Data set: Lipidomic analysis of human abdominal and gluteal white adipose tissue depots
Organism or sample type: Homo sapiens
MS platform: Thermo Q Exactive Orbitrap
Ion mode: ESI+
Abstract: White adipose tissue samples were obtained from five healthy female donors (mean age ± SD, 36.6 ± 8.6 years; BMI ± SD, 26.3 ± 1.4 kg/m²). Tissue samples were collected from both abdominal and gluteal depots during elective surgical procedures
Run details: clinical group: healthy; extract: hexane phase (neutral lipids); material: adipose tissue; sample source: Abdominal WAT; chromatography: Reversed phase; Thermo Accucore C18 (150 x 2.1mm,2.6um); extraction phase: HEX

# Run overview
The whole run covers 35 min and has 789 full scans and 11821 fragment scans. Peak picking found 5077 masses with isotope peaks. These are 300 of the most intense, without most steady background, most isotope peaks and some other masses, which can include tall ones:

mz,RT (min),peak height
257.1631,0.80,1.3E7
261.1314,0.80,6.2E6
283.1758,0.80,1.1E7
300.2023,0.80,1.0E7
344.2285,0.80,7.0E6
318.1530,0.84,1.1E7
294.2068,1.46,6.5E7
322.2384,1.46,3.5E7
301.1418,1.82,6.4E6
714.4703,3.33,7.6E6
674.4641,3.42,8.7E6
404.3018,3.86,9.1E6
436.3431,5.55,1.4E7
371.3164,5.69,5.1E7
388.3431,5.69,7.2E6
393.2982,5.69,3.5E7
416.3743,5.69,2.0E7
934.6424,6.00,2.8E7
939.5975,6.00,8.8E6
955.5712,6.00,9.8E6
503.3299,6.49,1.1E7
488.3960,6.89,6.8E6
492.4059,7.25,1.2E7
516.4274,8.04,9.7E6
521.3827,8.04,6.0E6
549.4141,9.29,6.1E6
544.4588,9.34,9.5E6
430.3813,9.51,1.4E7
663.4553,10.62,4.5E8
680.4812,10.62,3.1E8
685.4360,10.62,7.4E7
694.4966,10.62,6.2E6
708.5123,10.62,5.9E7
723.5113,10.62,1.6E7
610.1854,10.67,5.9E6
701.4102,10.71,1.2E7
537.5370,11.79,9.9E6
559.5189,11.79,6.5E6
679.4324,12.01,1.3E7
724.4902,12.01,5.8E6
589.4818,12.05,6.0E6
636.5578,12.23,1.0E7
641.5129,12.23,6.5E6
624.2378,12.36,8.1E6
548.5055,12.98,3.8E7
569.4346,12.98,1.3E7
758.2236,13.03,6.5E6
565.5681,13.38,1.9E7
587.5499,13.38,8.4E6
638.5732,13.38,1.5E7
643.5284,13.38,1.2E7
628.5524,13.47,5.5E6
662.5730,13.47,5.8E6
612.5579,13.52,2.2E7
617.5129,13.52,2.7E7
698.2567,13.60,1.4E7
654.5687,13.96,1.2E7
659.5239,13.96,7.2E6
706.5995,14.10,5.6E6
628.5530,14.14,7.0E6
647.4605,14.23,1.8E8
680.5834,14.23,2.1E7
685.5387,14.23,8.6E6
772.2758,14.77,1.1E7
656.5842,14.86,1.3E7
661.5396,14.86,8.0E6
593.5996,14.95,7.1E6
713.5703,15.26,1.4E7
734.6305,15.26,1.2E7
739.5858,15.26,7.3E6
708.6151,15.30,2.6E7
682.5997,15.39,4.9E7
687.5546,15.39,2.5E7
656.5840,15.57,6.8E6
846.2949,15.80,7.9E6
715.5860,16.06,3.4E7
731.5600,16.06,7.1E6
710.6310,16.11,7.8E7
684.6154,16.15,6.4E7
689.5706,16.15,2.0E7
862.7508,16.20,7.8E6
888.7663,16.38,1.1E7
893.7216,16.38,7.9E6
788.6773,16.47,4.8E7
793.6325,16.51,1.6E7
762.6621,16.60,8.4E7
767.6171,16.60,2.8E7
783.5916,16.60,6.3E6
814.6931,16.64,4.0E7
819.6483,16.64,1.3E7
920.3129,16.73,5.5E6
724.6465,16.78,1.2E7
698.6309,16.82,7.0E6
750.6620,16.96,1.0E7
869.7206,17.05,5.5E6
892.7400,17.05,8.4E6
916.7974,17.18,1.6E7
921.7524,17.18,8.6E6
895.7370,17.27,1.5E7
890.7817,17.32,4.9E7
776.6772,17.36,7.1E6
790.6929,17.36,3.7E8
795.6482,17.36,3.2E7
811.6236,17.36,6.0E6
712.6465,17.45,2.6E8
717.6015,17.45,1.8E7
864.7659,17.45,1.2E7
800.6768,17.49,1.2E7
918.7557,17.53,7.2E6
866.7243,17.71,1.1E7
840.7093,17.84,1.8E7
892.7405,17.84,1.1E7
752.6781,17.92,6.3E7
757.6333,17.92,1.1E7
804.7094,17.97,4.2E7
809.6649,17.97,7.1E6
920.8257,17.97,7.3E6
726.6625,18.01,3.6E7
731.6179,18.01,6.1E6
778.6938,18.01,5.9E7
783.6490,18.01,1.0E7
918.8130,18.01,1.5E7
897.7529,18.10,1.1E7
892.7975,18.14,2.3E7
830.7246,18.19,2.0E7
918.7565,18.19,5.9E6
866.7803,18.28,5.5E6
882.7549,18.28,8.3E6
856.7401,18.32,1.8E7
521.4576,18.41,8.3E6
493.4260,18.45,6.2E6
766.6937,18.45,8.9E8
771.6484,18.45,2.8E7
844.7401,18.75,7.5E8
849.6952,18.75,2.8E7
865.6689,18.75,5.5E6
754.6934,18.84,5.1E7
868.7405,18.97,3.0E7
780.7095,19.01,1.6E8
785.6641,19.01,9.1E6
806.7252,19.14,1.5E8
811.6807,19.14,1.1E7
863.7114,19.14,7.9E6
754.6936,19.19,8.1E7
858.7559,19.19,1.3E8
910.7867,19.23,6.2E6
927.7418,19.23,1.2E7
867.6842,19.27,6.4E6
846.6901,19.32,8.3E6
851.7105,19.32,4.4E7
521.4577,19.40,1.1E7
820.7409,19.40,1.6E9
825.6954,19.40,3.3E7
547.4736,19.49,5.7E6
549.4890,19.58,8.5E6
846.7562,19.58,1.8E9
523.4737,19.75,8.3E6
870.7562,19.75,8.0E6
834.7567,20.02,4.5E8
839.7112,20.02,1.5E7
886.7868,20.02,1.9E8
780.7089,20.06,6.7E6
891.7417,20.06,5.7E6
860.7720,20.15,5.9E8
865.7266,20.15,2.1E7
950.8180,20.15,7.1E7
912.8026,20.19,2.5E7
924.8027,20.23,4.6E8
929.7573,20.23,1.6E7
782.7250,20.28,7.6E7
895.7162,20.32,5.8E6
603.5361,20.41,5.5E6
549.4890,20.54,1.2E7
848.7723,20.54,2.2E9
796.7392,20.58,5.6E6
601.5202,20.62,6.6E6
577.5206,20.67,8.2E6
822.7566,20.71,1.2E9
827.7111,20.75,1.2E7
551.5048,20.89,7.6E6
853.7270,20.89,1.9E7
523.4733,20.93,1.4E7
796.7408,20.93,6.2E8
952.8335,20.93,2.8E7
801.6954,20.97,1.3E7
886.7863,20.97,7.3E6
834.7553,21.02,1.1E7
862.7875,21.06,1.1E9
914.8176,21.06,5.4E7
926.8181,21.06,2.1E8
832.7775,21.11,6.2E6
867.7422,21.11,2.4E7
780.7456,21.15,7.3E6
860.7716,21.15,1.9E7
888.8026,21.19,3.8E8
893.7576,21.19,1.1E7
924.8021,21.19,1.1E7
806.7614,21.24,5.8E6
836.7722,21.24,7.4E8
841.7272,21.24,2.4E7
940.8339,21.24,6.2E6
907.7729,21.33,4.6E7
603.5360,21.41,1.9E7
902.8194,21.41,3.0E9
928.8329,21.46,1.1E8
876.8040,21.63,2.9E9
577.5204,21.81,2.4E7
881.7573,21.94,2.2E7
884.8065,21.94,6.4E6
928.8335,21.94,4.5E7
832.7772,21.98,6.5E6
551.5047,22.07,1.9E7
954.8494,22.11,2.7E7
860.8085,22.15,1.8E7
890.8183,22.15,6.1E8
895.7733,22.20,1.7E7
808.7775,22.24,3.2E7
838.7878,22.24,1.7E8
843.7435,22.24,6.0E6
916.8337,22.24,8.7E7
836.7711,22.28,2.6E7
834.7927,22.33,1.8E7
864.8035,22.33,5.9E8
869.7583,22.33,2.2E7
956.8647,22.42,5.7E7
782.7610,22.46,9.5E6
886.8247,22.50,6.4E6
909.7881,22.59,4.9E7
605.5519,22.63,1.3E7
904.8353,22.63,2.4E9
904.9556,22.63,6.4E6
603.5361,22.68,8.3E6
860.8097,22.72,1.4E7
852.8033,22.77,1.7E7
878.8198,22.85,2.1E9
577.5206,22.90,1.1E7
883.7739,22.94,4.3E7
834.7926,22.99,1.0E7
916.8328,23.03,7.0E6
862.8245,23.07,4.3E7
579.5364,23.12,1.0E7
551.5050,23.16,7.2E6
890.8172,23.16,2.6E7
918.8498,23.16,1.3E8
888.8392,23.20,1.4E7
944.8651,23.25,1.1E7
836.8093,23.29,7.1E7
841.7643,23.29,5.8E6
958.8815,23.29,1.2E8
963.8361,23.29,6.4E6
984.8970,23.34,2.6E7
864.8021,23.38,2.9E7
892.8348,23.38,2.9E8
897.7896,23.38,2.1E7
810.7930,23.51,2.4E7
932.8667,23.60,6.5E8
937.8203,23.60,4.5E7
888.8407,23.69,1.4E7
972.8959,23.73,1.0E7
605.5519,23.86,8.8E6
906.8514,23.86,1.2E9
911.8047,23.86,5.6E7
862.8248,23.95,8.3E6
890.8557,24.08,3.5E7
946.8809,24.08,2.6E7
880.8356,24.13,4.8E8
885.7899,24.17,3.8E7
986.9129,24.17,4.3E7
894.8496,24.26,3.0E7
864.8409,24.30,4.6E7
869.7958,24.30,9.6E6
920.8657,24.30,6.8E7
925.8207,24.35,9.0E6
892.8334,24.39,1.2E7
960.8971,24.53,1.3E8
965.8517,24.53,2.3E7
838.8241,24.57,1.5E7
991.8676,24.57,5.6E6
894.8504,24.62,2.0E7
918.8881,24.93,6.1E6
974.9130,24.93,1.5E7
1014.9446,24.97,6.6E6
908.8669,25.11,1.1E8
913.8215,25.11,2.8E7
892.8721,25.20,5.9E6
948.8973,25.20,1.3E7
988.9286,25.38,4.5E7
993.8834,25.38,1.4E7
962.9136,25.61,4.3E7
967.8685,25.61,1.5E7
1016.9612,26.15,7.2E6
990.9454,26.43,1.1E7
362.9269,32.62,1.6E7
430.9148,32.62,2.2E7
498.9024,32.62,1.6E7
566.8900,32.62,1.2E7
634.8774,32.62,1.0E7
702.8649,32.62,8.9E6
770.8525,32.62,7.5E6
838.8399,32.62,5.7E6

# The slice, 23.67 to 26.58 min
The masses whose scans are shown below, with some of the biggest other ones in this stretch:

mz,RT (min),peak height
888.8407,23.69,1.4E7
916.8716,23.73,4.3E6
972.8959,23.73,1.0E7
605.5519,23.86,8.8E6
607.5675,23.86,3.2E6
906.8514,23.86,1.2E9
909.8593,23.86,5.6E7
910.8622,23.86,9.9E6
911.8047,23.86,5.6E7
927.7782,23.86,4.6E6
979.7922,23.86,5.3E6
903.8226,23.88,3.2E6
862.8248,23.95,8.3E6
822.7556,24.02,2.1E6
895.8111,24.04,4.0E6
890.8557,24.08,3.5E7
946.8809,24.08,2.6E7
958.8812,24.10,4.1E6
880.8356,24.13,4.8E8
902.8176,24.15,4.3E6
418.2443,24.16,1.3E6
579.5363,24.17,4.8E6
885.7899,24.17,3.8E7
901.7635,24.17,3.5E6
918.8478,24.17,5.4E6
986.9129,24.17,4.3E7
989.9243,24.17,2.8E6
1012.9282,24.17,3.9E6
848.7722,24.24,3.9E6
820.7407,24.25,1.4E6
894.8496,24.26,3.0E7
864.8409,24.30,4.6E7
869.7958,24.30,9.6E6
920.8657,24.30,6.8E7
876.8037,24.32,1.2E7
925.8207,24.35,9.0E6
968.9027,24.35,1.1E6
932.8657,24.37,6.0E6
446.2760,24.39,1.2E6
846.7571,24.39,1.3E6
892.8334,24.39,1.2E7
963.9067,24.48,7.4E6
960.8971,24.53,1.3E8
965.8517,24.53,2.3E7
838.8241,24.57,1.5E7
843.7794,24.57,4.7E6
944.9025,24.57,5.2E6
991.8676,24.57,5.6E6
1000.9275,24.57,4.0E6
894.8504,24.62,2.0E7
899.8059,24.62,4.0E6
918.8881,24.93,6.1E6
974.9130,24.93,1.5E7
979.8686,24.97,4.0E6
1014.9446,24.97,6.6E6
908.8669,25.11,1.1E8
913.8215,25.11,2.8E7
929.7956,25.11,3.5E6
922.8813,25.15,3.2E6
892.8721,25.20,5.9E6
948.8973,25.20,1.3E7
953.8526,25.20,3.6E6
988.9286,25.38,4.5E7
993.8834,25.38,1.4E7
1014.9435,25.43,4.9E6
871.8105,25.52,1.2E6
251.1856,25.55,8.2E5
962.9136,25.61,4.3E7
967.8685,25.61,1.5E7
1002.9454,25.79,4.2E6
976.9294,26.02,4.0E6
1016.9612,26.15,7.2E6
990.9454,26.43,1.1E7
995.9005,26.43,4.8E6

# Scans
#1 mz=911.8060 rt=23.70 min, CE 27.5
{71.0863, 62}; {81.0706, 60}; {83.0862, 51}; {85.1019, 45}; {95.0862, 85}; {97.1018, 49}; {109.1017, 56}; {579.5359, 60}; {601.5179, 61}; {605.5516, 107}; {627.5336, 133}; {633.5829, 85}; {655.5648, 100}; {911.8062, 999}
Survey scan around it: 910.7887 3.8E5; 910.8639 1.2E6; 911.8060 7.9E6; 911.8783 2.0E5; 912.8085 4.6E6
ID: Likely formula C57H108O6 ([M+Na]+, ion C57H108NaO6+). Confidence 0.73. Likely class: Glycerolipids.
Assigned peaks:
71.0863 C5H11+
81.0706 C6H9+
83.0862 C6H11+
85.1019 C6H13+
95.0862 C7H11+
97.1018 C7H13+
109.1017 C8H13+
601.5179 C37H70NaO4+
627.5336 C39H72NaO4+
911.8062 C57H108NaO6+ precursor

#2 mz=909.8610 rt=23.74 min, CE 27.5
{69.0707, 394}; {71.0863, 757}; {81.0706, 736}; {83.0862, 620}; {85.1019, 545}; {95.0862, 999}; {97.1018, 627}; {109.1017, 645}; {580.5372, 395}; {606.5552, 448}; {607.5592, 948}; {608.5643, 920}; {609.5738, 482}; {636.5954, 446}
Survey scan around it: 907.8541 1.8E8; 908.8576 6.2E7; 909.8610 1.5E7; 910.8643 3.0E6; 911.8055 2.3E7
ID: Best ion formula, uncertain: C56H113N2O6+. This ion alone may not settle the call. Confidence 0.89.
Assigned peaks:
69.0707 C5H9+
71.0863 C5H11+
81.0706 C6H9+
83.0862 C6H11+
85.1019 C6H13+
95.0862 C7H11+
97.1018 C7H13+
109.1017 C8H13+
608.5643 C38H74NO4+
636.5954 C40H78NO4+

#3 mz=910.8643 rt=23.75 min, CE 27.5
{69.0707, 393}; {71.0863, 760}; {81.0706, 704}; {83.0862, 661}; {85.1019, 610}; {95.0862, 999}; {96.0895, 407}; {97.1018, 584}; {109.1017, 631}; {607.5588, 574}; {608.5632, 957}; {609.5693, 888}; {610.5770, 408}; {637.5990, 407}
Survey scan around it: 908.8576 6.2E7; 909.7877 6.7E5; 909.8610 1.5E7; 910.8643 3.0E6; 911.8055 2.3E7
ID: By mass alone: 109.1017 C8H13+, 97.1018 C7H13+, 95.0862 C7H11+, 85.1019 C6H13+, 83.0862 C6H11+, 81.0706 C6H9+, 71.0863 C5H11+, 69.0707 C5H9+.

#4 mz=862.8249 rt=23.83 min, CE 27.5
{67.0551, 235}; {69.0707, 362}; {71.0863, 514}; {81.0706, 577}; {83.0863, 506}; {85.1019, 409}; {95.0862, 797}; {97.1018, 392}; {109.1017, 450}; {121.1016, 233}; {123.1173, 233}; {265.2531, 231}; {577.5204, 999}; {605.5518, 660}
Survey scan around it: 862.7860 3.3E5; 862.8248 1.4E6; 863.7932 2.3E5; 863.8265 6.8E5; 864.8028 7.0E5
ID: Best ion formula, uncertain: C55H108NO5+.
Assigned peaks:
67.0551 C5H7+
69.0707 C5H9+
71.0863 C5H11+
81.0706 C6H9+
83.0863 C6H11+
85.1019 C6H13+
95.0862 C7H11+
97.1018 C7H13+
109.1017 C8H13+
265.2531 C18H33O+
577.5204 C37H69O4+
605.5518 C39H73O4+

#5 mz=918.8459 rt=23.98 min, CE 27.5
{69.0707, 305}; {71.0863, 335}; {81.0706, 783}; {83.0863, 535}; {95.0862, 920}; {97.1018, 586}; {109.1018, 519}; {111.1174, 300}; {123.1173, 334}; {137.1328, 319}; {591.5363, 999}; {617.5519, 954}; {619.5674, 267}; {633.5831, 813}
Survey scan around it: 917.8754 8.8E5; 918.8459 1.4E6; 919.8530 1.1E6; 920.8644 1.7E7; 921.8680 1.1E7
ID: Best ion formula, uncertain: C58H112NO6+.
Assigned peaks:
69.0707 C5H9+
71.0863 C5H11+
81.0706 C6H9+
83.0863 C6H11+
95.0862 C7H11+
97.1018 C7H13+
109.1018 C8H13+
111.1174 C8H15+
591.5363 C38H71O4+
617.5519 C40H73O4+
619.5674 C40H75O4+
633.5831 C41H77O4+

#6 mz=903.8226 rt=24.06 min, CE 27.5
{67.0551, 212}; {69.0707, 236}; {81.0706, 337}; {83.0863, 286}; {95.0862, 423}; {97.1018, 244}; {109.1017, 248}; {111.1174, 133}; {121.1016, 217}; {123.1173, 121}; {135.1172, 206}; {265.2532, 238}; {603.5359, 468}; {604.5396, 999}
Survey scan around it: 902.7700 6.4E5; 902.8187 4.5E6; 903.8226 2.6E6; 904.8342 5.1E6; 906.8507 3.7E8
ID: The ion is C57H108NO6+. Confidence 0.98. Likely class: Glycerolipids. The selected precursor is its M+1 isotope peak.

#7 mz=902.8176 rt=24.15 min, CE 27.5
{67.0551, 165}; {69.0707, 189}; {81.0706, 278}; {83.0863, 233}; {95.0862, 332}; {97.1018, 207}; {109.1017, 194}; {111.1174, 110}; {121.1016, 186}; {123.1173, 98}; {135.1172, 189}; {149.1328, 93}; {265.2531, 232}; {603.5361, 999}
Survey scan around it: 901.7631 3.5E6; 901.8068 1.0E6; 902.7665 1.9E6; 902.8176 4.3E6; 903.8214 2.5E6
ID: The ion is C55H109NNaO6+. This ion alone may not settle the call. Confidence 0.97.
Assigned peaks:
67.0551 C5H7+
69.0707 C5H9+
81.0706 C6H9+
83.0863 C6H11+
95.0862 C7H11+
97.1018 C7H13+
109.1017 C8H13+
111.1174 C8H15+
265.2531 C18H33O+
603.5361 C37H72NaO4+

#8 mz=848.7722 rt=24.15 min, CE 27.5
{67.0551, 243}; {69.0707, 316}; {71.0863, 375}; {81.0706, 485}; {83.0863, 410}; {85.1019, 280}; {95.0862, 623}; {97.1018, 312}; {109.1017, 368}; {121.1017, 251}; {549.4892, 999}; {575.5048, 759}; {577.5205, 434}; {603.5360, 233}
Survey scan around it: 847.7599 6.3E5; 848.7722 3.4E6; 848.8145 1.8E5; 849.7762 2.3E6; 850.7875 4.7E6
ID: [M+NH4]+ of TG 50:2, C53H98O6 (rule-based lipid annotation). Only the total of carbons and double bonds is known.
Assigned peaks:
67.0551 C5H7+
69.0707 C5H9+
71.0863 C5H11+
81.0706 C6H9+
83.0863 C6H11+
85.1019 C6H13+
95.0862 C7H11+
97.1018 C7H13+
109.1017 C8H13+
549.4892 C35H65O4+
575.5048 C37H67O4+
577.5205 C37H69O4+
603.5360 C39H71O4+

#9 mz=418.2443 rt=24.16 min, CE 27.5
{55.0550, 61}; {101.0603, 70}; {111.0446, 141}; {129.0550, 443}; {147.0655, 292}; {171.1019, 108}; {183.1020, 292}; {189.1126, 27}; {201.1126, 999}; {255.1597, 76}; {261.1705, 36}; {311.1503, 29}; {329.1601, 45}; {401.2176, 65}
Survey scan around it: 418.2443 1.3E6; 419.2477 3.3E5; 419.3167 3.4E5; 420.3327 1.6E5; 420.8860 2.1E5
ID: The ion is C20H36NO8+. Confidence 1.00.
Assigned peaks:
55.0550 C4H7+
101.0603 C5H9O2+
111.0446 C6H7O2+
129.0550 C6H9O3+
147.0655 C6H11O4+
171.1019 C9H15O3+
183.1020 C10H15O3+
201.1126 C10H17O4+
255.1597 C14H23O4+

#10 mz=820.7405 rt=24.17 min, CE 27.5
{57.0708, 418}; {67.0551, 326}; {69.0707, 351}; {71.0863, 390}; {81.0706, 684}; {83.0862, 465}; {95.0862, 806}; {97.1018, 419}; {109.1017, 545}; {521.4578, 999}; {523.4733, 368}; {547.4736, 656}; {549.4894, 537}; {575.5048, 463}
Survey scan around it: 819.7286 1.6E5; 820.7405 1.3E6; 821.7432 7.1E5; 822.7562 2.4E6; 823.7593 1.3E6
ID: [M+NH4]+ of TG 48:2, C51H94O6 (rule-based lipid annotation). Only the total of carbons and double bonds is known.
Assigned peaks:
57.0708 C4H9+
67.0551 C5H7+
69.0707 C5H9+
71.0863 C5H11+
81.0706 C6H9+
83.0862 C6H11+
95.0862 C7H11+
97.1018 C7H13+
109.1017 C8H13+
521.4578 C33H61O4+
523.4733 C33H63O4+
547.4736 C35H63O4+
549.4894 C35H65O4+
575.5048 C37H67O4+

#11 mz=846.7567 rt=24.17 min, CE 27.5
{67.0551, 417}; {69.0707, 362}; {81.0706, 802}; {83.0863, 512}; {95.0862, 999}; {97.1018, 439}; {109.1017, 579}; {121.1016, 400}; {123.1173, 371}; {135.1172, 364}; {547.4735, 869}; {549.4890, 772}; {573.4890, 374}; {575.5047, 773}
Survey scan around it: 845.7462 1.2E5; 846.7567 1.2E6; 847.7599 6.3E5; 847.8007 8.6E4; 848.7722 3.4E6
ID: Lipid: TG 50:3 (C53H96O6, [M+NH4]+).
Assigned peaks:
67.0551 C5H7+
69.0707 C5H9+
81.0706 C6H9+
83.0863 C6H11+
95.0862 C7H11+
97.1018 C7H13+
109.1017 C8H13+
547.4735 C35H63O4+
549.4890 C35H65O4+
573.4890 C37H65O4+
575.5047 C37H67O4+

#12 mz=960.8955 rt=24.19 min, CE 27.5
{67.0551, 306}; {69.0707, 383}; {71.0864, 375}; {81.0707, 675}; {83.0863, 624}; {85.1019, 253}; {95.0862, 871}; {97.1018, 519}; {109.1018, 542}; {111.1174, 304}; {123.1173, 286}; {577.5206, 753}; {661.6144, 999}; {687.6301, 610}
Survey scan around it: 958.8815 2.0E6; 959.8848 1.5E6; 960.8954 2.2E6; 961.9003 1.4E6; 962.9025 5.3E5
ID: Lipid: TG 58:2 (C61H114O6, [M+NH4]+).
Assigned peaks:
67.0551 C5H7+
69.0707 C5H9+
71.0864 C5H11+
81.0707 C6H9+
83.0863 C6H11+
85.1019 C6H13+
95.0862 C7H11+
97.1018 C7H13+
109.1018 C8H13+
111.1174 C8H15+
577.5206 C37H69O4+
661.6144 C43H81O4+
687.6301 C45H83O4+

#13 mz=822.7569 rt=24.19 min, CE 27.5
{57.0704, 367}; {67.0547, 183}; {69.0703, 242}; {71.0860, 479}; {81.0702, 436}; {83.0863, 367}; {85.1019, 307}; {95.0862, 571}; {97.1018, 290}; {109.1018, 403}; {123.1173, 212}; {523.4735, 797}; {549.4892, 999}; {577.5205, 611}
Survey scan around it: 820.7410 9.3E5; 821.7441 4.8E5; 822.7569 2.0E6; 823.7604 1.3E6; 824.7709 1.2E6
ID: [M+NH4]+ of TG 48:1, C51H96O6 (rule-based lipid annotation).
Assigned peaks:
57.0704 C4H9+
67.0547 C5H7+
69.0703 C5H9+
71.0860 C5H11+
81.0702 C6H9+
83.0863 C6H11+
85.1019 C6H13+
95.0862 C7H11+
97.1018 C7H13+
109.1018 C8H13+
523.4735 C33H63O4+
549.4892 C35H65O4+
577.5205 C37H69O4+

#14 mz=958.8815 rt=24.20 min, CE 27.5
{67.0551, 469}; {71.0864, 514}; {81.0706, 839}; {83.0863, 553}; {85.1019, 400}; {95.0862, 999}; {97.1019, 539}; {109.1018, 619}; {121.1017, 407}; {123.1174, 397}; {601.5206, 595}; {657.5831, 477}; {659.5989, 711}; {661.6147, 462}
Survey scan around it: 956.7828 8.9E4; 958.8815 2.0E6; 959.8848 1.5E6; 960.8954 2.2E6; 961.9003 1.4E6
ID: Level 3: TG 58:3 | C61H112O6 | [M+NH4]+.
Assigned peaks:
67.0551 C5H7+
71.0864 C5H11+
81.0706 C6H9+
83.0863 C6H11+
85.1019 C6H13+
95.0862 C7H11+
97.1019 C7H13+
109.1018 C8H13+
601.5206 C39H69O4+
657.5831 C43H77O4+
659.5989 C43H79O4+
661.6147 C43H81O4+

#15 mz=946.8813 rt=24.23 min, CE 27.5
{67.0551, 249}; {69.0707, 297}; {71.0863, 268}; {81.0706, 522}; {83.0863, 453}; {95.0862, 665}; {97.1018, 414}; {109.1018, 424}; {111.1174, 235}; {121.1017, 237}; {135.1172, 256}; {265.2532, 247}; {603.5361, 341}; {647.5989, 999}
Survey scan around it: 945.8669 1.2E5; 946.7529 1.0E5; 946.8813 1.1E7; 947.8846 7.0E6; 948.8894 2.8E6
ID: Lipid: TG 57:2 (C60H112O6, [M+NH4]+). Sum composition; the individual chains are not resolved.
Assigned peaks:
67.0551 C5H7+
69.0707 C5H9+
71.0863 C5H11+
81.0706 C6H9+
83.0863 C6H11+
95.0862 C7H11+
97.1018 C7H13+
109.1018 C8H13+
111.1174 C8H15+
265.2532 C18H33O+
603.5361 C39H71O4+
647.5989 C42H79O4+

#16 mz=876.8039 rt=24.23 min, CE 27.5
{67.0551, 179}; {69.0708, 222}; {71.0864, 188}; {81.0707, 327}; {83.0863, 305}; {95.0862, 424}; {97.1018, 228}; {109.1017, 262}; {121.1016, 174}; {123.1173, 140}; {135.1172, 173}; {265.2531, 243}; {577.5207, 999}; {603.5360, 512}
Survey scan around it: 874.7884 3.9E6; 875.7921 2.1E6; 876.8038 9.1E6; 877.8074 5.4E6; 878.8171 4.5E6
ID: Lipid: TG 52:2 (C55H102O6, [M+NH4]+). Sum composition; the individual chains are not resolved.
Assigned peaks:
67.0551 C5H7+
69.0708 C5H9+
71.0864 C5H11+
81.0707 C6H9+
83.0863 C6H11+
95.0862 C7H11+
97.1018 C7H13+
109.1017 C8H13+
265.2531 C18H33O+
577.5207 C37H69O4+
603.5360 C39H71O4+

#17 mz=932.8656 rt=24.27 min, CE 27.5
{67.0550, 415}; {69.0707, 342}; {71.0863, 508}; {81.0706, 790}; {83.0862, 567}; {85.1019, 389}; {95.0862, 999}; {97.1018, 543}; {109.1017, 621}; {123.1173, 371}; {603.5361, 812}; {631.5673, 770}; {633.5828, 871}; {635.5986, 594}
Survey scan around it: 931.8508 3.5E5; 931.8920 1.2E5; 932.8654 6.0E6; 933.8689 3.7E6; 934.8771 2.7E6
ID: [M+NH4]+ of TG 56:2, C59H110O6 (rule-based lipid annotation).
Assigned peaks:
67.0550 C5H7+
69.0707 C5H9+
71.0863 C5H11+
81.0706 C6H9+
83.0862 C6H11+
85.1019 C6H13+
95.0862 C7H11+
97.1018 C7H13+
109.1017 C8H13+
603.5361 C39H71O4+
631.5673 C41H75O4+
635.5986 C41H79O4+

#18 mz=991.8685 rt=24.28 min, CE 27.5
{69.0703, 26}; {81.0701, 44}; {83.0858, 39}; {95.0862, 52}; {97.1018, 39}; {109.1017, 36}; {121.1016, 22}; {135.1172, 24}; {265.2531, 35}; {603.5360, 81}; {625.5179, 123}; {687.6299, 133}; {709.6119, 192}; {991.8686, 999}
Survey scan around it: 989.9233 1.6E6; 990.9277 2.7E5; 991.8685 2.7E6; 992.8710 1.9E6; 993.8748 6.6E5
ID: Best ion formula, uncertain: C63H116NaO6+.
Assigned peaks:
69.0703 C5H9+
81.0701 C6H9+
83.0858 C6H11+
95.0862 C7H11+
97.1018 C7H13+
109.1017 C8H13+
265.2531 C18H33O+
625.5179 C39H70NaO4+
709.6119 C45H82NaO4+
991.8686 C63H116NaO6+ precursor

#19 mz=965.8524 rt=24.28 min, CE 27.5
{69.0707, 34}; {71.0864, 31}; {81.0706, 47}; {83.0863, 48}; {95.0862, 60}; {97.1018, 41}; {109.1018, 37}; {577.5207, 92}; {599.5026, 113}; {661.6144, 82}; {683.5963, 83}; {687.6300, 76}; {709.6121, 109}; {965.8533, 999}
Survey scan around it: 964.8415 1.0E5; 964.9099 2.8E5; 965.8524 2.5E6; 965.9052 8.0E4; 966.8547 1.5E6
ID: Elutes with scan 12, and together they fit one molecule, C61H114O6, as [M+NH4]+ there and [M+Na]+ here. The ion is then C61H114NaO6+.
Assigned peaks:
69.0707 C5H9+
71.0864 C5H11+
81.0706 C6H9+
83.0863 C6H11+
95.0862 C7H11+
97.1018 C7H13+
109.1018 C8H13+
599.5026 C37H68NaO4+
683.5963 C43H80NaO4+
709.6121 C45H82NaO4+
965.8533 C61H114NaO6+ precursor

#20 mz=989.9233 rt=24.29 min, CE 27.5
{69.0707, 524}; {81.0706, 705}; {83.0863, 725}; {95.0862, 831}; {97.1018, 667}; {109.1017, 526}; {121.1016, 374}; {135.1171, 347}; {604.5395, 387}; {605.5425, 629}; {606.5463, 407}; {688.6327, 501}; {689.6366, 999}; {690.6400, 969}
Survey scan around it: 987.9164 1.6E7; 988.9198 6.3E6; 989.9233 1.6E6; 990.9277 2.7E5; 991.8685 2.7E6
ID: The ion is C62H121N2O6+. This ion alone may not settle the call. Confidence 0.97.
Assigned peaks:
69.0707 C5H9+
81.0706 C6H9+
83.0863 C6H11+
95.0862 C7H11+
97.1018 C7H13+
109.1017 C8H13+
605.5425 C38H71NO4+•
689.6366 C44H83NO4+•

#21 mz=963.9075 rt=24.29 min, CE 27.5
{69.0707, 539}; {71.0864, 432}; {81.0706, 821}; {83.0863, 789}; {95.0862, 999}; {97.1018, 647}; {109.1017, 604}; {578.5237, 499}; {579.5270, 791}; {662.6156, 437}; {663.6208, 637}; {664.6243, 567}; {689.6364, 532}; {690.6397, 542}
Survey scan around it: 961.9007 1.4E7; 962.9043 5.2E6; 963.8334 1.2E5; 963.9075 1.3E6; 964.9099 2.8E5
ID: The ion is C60H119N2O6+. This ion alone may not settle the call. Confidence 0.97.
Assigned peaks:
69.0707 C5H9+
71.0864 C5H11+
81.0706 C6H9+
83.0863 C6H11+
95.0862 C7H11+
97.1018 C7H13+
109.1017 C8H13+
689.6364 C44H83NO4+•

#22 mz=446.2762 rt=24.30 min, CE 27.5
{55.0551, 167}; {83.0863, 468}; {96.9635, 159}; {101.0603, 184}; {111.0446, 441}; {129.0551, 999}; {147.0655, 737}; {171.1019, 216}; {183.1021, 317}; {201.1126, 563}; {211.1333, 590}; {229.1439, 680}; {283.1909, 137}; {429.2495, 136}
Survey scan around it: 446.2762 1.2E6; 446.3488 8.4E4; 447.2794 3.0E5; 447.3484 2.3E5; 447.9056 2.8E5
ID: Likely formula C22H36O8 ([M+NH4]+, ion C22H40NO8+). Confidence 0.92.
Structure candidates for C22H36O8 [M+NH4]+, most likely first:
O=C1CCCCC(=O)OCCCCOC(=O)CCCCC(=O)OCCCCCCO1 (in silico) 9%
CC1(C)COC(=O)CCCCC(=O)OCC(C)(C)COC(=O)CCCCC(=O)OC1 4%
O=C1CCCCCCC(=O)OCCCCOC(=O)CCCCC(=O)OCCCCO1 (in silico) 3%
not listed 84%
Assigned peaks:
55.0551 C4H7+
83.0863 C6H11+
101.0603 C5H9O2+
111.0446 C6H7O2+
129.0551 C6H9O3+
147.0655 C6H11O4+
171.1019 C9H15O3+
183.1021 C10H15O3+
201.1126 C10H17O4+
211.1333 C12H19O3+
229.1439 C12H21O4+
429.2495 C22H37O8+

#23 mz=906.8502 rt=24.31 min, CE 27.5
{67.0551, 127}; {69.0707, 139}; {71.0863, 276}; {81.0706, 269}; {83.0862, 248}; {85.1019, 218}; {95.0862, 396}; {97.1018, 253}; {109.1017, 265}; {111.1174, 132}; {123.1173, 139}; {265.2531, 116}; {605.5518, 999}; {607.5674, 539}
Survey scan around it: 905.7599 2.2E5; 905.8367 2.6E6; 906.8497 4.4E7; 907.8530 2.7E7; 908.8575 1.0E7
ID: This mass peaks at the same time as that of scan 1, and the two masses fit one molecule, C57H108O6, as [M+Na]+ there and [M+NH4]+ here. [M+NH4]+ of TG 54:1, C57H108O6 (rule-based lipid annotation).
Assigned peaks:
67.0551 C5H7+
69.0707 C5H9+
71.0863 C5H11+
81.0706 C6H9+
83.0862 C6H11+
85.1019 C6H13+
95.0862 C7H11+
97.1018 C7H13+
109.1017 C8H13+
111.1174 C8H15+
265.2531 C18H33O+
605.5518 C39H73O4+
607.5674 C39H75O4+

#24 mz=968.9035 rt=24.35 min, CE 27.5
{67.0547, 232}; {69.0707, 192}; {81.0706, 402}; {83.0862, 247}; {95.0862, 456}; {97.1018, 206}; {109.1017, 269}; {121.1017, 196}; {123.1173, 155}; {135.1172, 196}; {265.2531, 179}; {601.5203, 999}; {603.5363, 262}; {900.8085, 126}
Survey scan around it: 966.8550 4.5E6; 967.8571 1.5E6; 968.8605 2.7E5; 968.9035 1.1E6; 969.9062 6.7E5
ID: Best ion formula, uncertain: C63H118NO5+. This ion alone may not settle the call. Confidence 0.89.
Assigned peaks:
67.0547 C5H7+
69.0707 C5H9+
81.0706 C6H9+
83.0862 C6H11+
95.0862 C7H11+
97.1018 C7H13+
109.1017 C8H13+
265.2531 C18H33O+
601.5203 C39H69O4+
603.5363 C39H71O4+

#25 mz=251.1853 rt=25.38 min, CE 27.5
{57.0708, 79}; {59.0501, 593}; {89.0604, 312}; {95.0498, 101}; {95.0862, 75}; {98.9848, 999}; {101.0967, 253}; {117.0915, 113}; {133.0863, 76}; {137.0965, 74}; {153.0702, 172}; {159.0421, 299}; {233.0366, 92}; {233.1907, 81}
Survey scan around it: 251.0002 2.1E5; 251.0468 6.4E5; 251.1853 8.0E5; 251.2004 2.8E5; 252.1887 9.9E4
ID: Likely formula C12H26O5 ([M+H]+, ion C12H27O5+). The spectrum may be mixed.

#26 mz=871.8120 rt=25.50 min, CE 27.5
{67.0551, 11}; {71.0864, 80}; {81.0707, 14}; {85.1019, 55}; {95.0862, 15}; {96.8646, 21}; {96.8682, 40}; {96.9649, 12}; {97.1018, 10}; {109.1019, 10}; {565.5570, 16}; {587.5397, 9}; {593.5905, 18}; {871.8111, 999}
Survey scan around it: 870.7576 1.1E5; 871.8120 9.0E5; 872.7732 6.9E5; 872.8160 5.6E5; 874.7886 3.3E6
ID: Best ion formula, uncertain: C55H108NaO5+. Confidence 0.59.
Assigned peaks:
67.0551 C5H7+
71.0864 C5H11+
81.0707 C6H9+
85.1019 C6H13+
95.0862 C7H11+
97.1018 C7H13+
109.1019 C8H13+
565.5570 C37H73O3+
587.5397 C37H72NaO3+
593.5905 C39H77O3+
871.8111 C55H108NaO5+ precursor

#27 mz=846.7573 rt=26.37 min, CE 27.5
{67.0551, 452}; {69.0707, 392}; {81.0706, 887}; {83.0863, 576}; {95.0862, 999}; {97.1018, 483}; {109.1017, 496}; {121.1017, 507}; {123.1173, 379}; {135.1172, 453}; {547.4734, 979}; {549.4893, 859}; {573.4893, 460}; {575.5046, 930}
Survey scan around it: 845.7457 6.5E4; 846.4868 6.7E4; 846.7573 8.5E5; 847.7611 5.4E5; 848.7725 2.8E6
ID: triacylglycerol; TG 50:3; C53H96O6; [M+NH4]+.
Assigned peaks:
67.0551 C5H7+
69.0707 C5H9+
81.0706 C6H9+
83.0863 C6H11+
95.0862 C7H11+
97.1018 C7H13+
109.1017 C8H13+
547.4734 C35H63O4+
549.4893 C35H65O4+
573.4893 C37H65O4+
575.5046 C37H67O4+

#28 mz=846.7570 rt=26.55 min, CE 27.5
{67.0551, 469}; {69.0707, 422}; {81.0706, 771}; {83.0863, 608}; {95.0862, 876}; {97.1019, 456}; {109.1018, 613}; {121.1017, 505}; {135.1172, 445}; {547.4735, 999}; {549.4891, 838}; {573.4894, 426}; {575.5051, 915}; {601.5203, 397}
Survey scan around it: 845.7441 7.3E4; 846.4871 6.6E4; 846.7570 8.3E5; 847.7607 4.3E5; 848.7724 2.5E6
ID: Level 3: TG 50:3 | C53H96O6 | [M+NH4]+. Only the total of carbons and double bonds is known.
Assigned peaks:
67.0551 C5H7+
69.0707 C5H9+
81.0706 C6H9+
83.0863 C6H11+
95.0862 C7H11+
97.1019 C7H13+
109.1018 C8H13+
547.4735 C35H63O4+
549.4891 C35H65O4+
573.4894 C37H65O4+
575.5051 C37H67O4+
601.5203 C39H69O4+

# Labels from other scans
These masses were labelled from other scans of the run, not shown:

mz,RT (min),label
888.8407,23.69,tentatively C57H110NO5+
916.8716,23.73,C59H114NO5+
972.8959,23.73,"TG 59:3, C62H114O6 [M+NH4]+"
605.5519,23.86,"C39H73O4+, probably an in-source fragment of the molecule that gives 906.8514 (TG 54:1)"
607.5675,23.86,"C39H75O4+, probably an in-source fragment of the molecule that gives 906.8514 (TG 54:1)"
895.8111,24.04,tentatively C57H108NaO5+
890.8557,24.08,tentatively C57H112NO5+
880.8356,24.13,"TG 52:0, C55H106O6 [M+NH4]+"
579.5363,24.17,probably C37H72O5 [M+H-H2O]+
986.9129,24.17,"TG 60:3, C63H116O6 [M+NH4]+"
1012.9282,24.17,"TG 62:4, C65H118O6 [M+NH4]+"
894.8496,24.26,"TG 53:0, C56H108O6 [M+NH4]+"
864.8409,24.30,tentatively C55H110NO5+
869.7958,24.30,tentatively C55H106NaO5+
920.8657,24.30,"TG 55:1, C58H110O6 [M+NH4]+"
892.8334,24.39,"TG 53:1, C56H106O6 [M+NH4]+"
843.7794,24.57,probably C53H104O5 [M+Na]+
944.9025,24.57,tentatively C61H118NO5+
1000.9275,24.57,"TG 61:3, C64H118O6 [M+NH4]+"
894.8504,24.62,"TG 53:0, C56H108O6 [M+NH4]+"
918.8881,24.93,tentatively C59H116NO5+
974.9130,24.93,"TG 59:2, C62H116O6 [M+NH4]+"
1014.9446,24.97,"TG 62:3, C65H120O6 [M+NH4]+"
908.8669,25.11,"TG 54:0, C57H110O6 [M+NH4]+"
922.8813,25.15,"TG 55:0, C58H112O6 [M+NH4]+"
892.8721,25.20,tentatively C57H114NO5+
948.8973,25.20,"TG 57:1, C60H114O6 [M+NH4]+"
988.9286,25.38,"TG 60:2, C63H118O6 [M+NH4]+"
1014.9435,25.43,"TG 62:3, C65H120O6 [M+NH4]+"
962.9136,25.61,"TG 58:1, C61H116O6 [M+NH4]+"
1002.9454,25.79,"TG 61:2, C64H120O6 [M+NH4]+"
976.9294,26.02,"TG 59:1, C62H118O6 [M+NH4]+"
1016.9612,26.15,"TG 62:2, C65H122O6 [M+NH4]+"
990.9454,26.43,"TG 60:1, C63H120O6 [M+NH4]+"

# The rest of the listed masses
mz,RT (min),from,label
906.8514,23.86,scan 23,"TG 54:1, C57H108O6 [M+NH4]+"
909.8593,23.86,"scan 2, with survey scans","probably an isotope peak of 906.8514, and not the ion that its scan alone suggests"
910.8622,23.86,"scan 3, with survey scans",probably an isotope peak of 906.8514
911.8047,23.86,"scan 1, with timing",probably [M+Na]+ of the molecule that gives 906.8514 (TG 54:1)
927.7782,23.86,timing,probably [M+K]+ of the molecule that gives 906.8514 (TG 54:1)
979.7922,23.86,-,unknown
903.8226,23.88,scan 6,perhaps an isotope peak of C57H108NO6+
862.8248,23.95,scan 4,tentatively C55H108NO5+
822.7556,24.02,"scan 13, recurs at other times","TG 48:1, C51H96O6 [M+NH4]+ (perhaps background, or a peak's tail)"
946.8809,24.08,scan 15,"TG 57:2, C60H112O6 [M+NH4]+"
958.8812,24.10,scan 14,"TG 58:3, C61H112O6 [M+NH4]+"
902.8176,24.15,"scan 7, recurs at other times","probably C55H109NNaO6+ (perhaps background, or a peak's tail)"
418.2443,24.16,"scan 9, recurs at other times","C20H36NO8+ (perhaps background, or a peak's tail)"
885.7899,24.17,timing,probably [M+Na]+ of the molecule that gives 880.8356 (TG 52:0)
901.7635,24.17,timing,probably [M+K]+ of the molecule that gives 880.8356 (TG 52:0)
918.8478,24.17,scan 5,tentatively C58H112NO6+
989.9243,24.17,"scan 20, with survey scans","probably an isotope peak of 986.9129, and not the ion that its scan alone suggests"
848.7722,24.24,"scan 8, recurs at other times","TG 50:2, C53H98O6 [M+NH4]+ (perhaps background, or a peak's tail)"
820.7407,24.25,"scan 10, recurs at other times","TG 48:2, C51H94O6 [M+NH4]+ (perhaps background, or a peak's tail)"
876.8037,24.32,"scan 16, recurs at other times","TG 52:2, C55H102O6 [M+NH4]+ (perhaps background, or a peak's tail)"
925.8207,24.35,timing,probably [M+Na]+ of the molecule that gives 920.8657 (TG 55:1)
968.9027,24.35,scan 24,tentatively C63H118NO5+
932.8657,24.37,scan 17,"TG 56:2, C59H110O6 [M+NH4]+"
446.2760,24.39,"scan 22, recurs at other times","probably C22H36O8 [M+NH4]+ (perhaps background, or a peak's tail)"
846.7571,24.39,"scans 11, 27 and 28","TG 50:3, C53H96O6 [M+NH4]+"
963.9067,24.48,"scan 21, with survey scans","probably an isotope peak of 960.8971, and not the ion that its scan alone suggests"
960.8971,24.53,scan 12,"TG 58:2, C61H114O6 [M+NH4]+"
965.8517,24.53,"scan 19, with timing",probably [M+Na]+ of the molecule that gives 960.8971 (TG 58:2)
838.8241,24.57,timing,probably [M+NH4]+ of the molecule that gives 843.7794 (C53H104O5)
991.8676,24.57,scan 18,tentatively C63H116NaO6+
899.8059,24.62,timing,probably [M+Na]+ of the molecule that gives 894.8504 (TG 53:0)
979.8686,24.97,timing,probably [M+Na]+ of the molecule that gives 974.9130 (TG 59:2)
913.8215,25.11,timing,probably [M+Na]+ of the molecule that gives 908.8669 (TG 54:0)
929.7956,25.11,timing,probably [M+K]+ of the molecule that gives 908.8669 (TG 54:0)
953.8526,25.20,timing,probably [M+Na]+ of the molecule that gives 948.8973 (TG 57:1)
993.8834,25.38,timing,probably [M+Na]+ of the molecule that gives 988.9286 (TG 60:2)
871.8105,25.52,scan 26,tentatively C55H108NaO5+
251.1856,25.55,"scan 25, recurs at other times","probably C12H26O5 [M+H]+ (the spectrum may be mixed) (perhaps background, or a peak's tail)"
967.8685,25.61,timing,probably [M+Na]+ of the molecule that gives 962.9136 (TG 58:1)
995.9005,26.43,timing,probably [M+Na]+ of the molecule that gives 990.9454 (TG 60:1)

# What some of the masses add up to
- At 23.86 min, 5 masses probably come from one molecule, TG 54:1 (C57H108O6): 906.8514 [M+NH4]+, 911.8047 [M+Na]+, 927.7782 [M+K]+, 605.5519 fragment and 607.5675 fragment.
- At 24.13 min, 3 masses probably come from one molecule, TG 52:0 (C55H106O6): 880.8356 [M+NH4]+, 885.7899 [M+Na]+ and 901.7635 [M+K]+.
- At 24.30 min, 2 masses probably come from one molecule, TG 55:1 (C58H110O6): 920.8657 [M+NH4]+ and 925.8207 [M+Na]+.
- At 24.53 min, 2 masses probably come from one molecule, TG 58:2 (C61H114O6): 960.8971 [M+NH4]+ and 965.8517 [M+Na]+.
- At 24.57 min, 2 masses probably come from one molecule, C53H104O5: 843.7794 [M+Na]+ and 838.8241 [M+NH4]+.
- At 24.62 min, 2 masses probably come from one molecule, TG 53:0 (C56H108O6): 894.8504 [M+NH4]+ and 899.8059 [M+Na]+.
- At 24.93 min, 2 masses probably come from one molecule, TG 59:2 (C62H116O6): 974.9130 [M+NH4]+ and 979.8686 [M+Na]+.
- At 25.11 min, 3 masses probably come from one molecule, TG 54:0 (C57H110O6): 908.8669 [M+NH4]+, 913.8215 [M+Na]+ and 929.7956 [M+K]+.
- At 25.20 min, 2 masses probably come from one molecule, TG 57:1 (C60H114O6): 948.8973 [M+NH4]+ and 953.8526 [M+Na]+.
- At 25.38 min, 2 masses probably come from one molecule, TG 60:2 (C63H118O6): 988.9286 [M+NH4]+ and 993.8834 [M+Na]+.
- At 25.61 min, 2 masses probably come from one molecule, TG 58:1 (C61H116O6): 962.9136 [M+NH4]+ and 967.8685 [M+Na]+.
- At 26.43 min, 2 masses probably come from one molecule, TG 60:1 (C63H120O6): 990.9454 [M+NH4]+ and 995.9005 [M+Na]+.